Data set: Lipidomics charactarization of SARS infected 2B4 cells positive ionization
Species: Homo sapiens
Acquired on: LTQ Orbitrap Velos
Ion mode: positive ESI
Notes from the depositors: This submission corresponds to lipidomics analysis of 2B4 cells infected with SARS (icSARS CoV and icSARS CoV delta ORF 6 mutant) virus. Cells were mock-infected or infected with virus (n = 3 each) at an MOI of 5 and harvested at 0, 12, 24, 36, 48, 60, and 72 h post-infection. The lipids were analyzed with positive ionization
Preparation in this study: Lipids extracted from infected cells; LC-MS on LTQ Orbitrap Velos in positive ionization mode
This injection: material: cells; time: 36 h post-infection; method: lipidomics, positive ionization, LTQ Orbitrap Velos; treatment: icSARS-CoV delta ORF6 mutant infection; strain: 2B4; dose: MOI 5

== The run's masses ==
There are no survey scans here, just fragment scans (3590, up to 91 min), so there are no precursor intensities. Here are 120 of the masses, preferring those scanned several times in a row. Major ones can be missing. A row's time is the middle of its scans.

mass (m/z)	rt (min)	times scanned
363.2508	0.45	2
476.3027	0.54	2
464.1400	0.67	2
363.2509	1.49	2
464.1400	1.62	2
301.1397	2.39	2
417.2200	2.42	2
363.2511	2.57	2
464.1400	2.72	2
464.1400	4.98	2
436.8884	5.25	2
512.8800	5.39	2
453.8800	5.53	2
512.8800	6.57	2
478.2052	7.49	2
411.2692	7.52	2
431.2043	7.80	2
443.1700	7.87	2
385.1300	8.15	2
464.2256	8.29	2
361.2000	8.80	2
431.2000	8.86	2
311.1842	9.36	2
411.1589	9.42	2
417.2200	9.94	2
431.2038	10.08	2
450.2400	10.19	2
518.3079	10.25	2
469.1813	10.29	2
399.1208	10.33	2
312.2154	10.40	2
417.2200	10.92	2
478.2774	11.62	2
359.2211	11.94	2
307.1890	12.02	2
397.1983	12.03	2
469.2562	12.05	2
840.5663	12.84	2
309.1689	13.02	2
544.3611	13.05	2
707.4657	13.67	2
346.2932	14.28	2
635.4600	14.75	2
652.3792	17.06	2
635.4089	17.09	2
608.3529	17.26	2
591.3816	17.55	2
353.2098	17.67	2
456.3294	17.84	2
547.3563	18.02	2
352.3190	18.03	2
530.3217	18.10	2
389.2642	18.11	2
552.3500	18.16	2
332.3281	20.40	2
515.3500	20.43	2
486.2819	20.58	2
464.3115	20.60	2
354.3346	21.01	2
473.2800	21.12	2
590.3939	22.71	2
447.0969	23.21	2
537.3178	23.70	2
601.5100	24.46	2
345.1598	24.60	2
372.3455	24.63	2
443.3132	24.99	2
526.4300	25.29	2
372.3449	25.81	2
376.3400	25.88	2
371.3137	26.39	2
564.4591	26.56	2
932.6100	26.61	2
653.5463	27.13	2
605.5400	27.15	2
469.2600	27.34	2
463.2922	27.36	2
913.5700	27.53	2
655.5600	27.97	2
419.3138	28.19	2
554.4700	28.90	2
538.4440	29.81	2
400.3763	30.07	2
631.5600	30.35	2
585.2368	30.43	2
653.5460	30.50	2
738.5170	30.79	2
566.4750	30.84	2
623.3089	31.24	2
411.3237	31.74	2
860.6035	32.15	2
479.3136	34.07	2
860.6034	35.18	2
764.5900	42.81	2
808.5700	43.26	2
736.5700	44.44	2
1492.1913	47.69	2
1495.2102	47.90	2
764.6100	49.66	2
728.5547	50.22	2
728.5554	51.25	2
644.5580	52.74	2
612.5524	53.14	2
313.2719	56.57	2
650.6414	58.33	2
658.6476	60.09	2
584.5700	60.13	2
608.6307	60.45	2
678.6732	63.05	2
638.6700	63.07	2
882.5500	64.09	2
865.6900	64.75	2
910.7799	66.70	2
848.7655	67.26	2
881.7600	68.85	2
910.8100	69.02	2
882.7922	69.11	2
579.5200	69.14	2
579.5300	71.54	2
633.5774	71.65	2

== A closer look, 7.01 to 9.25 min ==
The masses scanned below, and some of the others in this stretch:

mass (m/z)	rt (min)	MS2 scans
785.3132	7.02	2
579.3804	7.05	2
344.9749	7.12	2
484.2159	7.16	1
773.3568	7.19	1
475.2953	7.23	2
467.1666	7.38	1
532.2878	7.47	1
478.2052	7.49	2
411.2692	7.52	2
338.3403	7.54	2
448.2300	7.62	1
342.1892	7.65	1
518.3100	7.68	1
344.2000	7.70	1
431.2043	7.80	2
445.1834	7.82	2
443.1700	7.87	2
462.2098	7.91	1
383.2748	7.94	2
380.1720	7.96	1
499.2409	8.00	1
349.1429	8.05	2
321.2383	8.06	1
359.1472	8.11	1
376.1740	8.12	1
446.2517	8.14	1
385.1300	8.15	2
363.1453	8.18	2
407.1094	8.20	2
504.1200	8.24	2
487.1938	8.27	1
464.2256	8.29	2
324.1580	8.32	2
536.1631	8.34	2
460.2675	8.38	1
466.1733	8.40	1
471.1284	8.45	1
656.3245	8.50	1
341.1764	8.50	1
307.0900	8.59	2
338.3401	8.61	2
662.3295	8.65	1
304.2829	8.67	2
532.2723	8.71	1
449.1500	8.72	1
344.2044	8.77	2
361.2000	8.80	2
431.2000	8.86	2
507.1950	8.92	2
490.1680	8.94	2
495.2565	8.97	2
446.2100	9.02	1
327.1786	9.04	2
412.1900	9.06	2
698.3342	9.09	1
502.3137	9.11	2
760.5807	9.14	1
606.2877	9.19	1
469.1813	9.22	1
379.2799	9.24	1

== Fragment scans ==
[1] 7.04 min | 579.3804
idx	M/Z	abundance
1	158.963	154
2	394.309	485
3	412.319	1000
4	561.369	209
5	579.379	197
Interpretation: Ion formula probably C32H55N2O5S+.
Peaks: 579.379 C32H55N2O5S+ (precursor) | 561.369 C32H53N2O4S+ (loss of H2O) | 412.319 C27H42NO2+ | 394.309 C27H40NO+

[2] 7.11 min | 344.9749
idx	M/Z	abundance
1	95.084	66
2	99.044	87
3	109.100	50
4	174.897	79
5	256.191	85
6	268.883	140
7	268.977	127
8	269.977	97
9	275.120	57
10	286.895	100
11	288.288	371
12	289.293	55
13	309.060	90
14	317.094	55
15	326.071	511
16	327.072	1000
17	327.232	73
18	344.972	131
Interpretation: By mass alone: 99.044 C5H7O2+, 95.084 C7H11+.

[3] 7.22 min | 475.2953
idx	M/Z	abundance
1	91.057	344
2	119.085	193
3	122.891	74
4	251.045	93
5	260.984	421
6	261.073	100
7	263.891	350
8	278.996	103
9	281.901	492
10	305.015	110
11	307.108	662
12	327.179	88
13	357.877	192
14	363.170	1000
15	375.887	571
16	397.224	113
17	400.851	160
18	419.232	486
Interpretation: Ion C28H44O4P+, likely [M+H]+ of C28H43O4P; structure open.

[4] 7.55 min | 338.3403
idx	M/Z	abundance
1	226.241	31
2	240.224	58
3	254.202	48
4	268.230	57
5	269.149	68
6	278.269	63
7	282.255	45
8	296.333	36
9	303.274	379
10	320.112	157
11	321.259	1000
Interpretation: Composition C22H44NO+; not identified further. A better scan would help confirm this. Much of the strong signal is not assigned to this ion.

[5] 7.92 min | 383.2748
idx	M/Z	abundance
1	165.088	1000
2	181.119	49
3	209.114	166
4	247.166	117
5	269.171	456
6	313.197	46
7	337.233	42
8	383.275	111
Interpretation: Ranked ion formulas (unconfirmed): C20H40NaO5+, score 0.22.

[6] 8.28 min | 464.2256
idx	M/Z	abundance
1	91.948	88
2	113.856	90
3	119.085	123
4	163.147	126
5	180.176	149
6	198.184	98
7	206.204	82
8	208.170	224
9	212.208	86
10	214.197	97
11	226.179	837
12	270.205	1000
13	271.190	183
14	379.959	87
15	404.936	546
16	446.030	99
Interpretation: Ion formula probably C24H34NO8+. A better scan would help confirm this.
Peaks: 270.205 C15H28NO3+ | 226.179 C13H24NO2+ | 198.184 C12H24NO+ | 163.147 C12H19+ | 119.085 C9H11+

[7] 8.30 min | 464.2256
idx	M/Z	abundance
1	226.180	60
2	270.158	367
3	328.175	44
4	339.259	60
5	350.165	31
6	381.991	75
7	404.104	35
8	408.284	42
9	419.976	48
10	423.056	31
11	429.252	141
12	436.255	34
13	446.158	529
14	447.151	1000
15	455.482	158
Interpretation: Ion formula probably C24H34NO8+. A better scan would help confirm this. Much of the strong signal is not assigned to this ion.

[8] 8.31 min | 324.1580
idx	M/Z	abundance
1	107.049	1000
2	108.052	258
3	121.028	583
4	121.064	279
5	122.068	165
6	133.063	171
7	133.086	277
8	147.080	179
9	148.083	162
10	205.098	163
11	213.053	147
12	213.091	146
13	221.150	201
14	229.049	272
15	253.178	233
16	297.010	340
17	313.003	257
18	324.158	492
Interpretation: Ion formula probably C20H22NO3+. A better scan would help confirm this.
Peaks: 324.158 C20H22NO3+ (precursor) | 213.091 C14H13O2+ | 213.053 C13H9O3+ | 147.080 C10H11O+ | 133.063 C9H9O+ | 121.064 C8H9O+ | 121.028 C7H5O2+ | 107.049 C7H7O+

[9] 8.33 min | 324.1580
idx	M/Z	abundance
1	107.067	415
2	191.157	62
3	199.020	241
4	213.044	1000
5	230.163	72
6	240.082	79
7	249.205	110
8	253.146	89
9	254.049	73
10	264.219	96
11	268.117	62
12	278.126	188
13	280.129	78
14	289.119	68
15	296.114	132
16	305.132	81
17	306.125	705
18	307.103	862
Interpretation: Ion formula probably C20H22NO3+. Much of the strong signal is not assigned to this ion.

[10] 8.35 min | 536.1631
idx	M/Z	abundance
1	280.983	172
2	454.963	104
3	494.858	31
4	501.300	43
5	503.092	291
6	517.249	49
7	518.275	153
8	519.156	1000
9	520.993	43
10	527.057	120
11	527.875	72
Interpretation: Likely siloxane background ion. A better scan would help confirm this.

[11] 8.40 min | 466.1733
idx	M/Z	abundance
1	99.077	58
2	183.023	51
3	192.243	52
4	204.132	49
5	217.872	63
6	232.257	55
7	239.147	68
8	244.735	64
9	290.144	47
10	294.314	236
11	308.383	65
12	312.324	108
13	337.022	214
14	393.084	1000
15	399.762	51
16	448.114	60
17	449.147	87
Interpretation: No confident match or formula.

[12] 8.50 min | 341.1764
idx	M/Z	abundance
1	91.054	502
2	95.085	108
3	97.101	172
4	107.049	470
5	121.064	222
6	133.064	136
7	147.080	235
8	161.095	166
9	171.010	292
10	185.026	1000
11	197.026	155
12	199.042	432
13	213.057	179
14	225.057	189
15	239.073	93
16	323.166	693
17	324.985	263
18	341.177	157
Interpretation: Ion formula probably C18H29O4S+.
Peaks: 341.177 C18H29O4S+ (precursor) | 323.166 C18H27O3S+ (loss of H2O) | 239.073 C12H15O3S+ | 225.057 C11H13O3S+ | 213.057 C10H13O3S+ | 199.042 C9H11O3S+ | 197.026 C9H9O3S+ | 185.026 C8H9O3S+ | 171.010 C7H7O3S+ | 161.095 C11H13O+ | 147.080 C10H11O+ | 133.064 C9H9O+ | 121.064 C8H9O+ | 107.049 C7H7O+ | 97.101 C7H13+ | 95.085 C7H11+ | 91.054 C7H7+

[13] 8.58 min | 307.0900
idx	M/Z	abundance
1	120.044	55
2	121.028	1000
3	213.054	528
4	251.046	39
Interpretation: Ranked ion formulas (unconfirmed): C14H15N2O6+, score 0.27.

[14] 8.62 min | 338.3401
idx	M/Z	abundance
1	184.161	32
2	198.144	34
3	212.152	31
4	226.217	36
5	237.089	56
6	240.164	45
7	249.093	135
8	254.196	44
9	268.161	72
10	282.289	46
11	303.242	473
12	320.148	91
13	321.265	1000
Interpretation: Composition C22H44NO+; not identified further. A better scan would help confirm this. Much of the strong signal is not assigned to this ion.

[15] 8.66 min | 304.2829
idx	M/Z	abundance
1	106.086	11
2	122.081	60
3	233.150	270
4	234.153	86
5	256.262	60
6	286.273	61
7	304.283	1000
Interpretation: Ion formula probably C17H38NO3+. The call may need more than this one scan.

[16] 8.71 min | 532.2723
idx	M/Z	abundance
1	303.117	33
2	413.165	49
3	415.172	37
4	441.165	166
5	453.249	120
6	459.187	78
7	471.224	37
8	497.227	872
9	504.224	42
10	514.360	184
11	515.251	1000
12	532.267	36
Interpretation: Ion formula probably C25H42NO11+. Another ion of the same compound would help confirm this.

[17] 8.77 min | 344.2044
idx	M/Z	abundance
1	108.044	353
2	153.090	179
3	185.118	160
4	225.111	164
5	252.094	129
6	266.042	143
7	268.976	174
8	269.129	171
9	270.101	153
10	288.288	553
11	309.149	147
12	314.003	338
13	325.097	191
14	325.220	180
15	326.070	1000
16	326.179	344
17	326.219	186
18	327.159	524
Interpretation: By mass alone: 108.044 C6H6NO+.

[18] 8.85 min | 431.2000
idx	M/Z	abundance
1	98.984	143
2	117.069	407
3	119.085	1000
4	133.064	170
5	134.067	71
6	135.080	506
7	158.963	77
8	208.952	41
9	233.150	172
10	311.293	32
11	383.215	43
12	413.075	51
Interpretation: By mass alone: 135.080 C9H11O+, 119.085 C9H11+, 117.069 C9H9+.

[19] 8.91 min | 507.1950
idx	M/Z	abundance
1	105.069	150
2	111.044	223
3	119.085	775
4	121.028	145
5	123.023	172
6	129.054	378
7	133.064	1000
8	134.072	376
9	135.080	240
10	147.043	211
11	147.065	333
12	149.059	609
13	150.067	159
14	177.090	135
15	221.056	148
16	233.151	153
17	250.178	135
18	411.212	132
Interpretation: By mass alone: 147.065 C6H11O4+, 135.080 C9H11O+, 129.054 C6H9O3+, 119.085 C9H11+, 111.044 C6H7O2+, 105.069 C8H9+.

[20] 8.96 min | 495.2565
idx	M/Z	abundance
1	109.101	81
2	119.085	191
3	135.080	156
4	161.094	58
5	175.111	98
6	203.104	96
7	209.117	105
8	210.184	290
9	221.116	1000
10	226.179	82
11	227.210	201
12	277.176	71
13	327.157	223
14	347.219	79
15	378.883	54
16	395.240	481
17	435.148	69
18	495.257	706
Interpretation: By mass alone: 135.080 C9H11O+, 119.085 C9H11+, 109.101 C8H13+.

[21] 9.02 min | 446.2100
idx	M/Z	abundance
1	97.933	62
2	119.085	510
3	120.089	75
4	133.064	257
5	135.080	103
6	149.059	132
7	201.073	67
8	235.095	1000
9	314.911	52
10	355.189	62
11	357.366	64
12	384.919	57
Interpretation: By mass alone: 135.080 C9H11O+, 119.085 C9H11+.

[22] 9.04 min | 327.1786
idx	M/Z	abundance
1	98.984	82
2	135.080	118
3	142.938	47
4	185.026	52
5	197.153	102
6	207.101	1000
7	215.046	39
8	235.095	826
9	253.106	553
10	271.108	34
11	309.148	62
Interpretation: Ion C17H27O6+, likely [M+H]+ of C17H26O6; structure open.
Peaks: 253.106 C13H17O5+ (loss of C4H10O) | 207.101 C12H15O3+ | 197.153 C12H21O2+ | 135.080 C9H11O+

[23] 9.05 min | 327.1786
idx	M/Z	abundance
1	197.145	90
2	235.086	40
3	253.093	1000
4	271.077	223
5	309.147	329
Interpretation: Ion formula probably C17H27O6+. A better scan would help confirm this. Much of the strong signal is not assigned to this ion.

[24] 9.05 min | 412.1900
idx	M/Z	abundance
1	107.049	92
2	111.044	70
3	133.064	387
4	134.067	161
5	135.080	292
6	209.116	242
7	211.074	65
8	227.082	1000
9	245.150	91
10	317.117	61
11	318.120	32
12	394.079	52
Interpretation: By mass alone: 135.080 C9H11O+, 111.044 C6H7O2+, 107.049 C7H7O+.

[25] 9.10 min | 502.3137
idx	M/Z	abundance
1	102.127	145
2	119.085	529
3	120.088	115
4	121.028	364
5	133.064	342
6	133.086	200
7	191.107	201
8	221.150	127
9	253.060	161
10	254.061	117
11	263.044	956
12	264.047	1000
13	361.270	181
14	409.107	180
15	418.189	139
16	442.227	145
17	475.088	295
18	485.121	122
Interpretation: By mass alone: 133.086 C6H13O3+, 119.085 C9H11+, 102.127 C6H16N+. Commonly read as 133.086 (polyethylene glycol unit), though other structures fit.

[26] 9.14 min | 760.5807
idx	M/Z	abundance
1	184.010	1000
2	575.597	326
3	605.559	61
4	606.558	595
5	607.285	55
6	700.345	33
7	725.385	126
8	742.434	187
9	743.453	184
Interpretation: Composition C42H83NO8P+; not identified further.

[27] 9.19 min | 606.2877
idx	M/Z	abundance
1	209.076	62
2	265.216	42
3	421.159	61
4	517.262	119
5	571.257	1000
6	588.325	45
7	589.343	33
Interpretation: Composition C31H44NO11+; not identified further. A better scan would help confirm this.

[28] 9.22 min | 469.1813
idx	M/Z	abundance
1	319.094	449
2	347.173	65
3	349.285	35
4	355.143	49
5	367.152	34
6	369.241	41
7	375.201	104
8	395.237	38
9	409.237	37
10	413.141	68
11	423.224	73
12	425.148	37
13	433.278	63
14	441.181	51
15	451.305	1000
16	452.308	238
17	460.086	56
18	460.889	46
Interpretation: Ion formula probably C24H30NaO8+.

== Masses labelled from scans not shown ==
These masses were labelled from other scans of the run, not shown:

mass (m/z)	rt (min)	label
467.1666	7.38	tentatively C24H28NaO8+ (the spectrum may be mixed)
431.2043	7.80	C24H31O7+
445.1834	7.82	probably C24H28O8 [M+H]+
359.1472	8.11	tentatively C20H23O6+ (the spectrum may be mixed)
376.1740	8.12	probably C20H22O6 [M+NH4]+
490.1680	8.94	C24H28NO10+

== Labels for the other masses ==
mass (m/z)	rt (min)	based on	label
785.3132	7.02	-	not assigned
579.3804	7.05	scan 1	tentatively C32H55N2O5S+
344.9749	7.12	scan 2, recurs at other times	not assigned (perhaps background, or a peak's tail)
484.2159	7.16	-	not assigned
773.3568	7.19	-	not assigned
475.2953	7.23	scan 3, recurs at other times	probably C28H43O4P [M+H]+ (perhaps background, or a peak's tail)
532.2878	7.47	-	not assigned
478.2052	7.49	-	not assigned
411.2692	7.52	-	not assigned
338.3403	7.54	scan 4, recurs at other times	probably C22H44NO+ (the spectrum may be mixed) (perhaps background, or a peak's tail)
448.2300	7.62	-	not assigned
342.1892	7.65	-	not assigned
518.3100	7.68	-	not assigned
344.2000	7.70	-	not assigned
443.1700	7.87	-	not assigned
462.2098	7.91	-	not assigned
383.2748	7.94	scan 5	not assigned
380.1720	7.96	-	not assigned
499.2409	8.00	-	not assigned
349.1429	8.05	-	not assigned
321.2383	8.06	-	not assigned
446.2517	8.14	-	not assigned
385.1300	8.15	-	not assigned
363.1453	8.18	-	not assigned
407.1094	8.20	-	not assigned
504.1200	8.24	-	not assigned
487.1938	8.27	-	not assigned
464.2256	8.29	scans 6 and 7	tentatively C24H34NO8+
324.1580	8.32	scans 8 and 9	tentatively C20H22NO3+
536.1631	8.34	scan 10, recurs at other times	probably a siloxane background ion (perhaps background, or a peak's tail)
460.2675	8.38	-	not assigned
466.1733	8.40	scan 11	not assigned
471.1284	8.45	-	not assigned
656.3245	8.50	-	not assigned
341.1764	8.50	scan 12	tentatively C18H29O4S+
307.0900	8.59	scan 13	not assigned
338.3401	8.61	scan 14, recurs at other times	probably C22H44NO+ (the spectrum may be mixed) (perhaps background, or a peak's tail)
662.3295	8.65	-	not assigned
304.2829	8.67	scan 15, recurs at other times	tentatively C17H38NO3+ (perhaps background, or a peak's tail)
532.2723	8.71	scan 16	tentatively C25H42NO11+
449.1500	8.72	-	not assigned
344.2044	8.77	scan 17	not assigned
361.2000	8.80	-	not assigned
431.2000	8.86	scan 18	not assigned
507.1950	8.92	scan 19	not assigned
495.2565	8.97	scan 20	not assigned
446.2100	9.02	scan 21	not assigned
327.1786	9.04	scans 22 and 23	probably C17H26O6 [M+H]+
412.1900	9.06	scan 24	not assigned
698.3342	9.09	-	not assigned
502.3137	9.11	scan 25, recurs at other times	not assigned (perhaps background, or a peak's tail)
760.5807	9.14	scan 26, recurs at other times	probably C42H83NO8P+ (perhaps background, or a peak's tail)
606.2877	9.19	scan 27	probably C31H44NO11+
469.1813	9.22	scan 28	tentatively C24H30NaO8+
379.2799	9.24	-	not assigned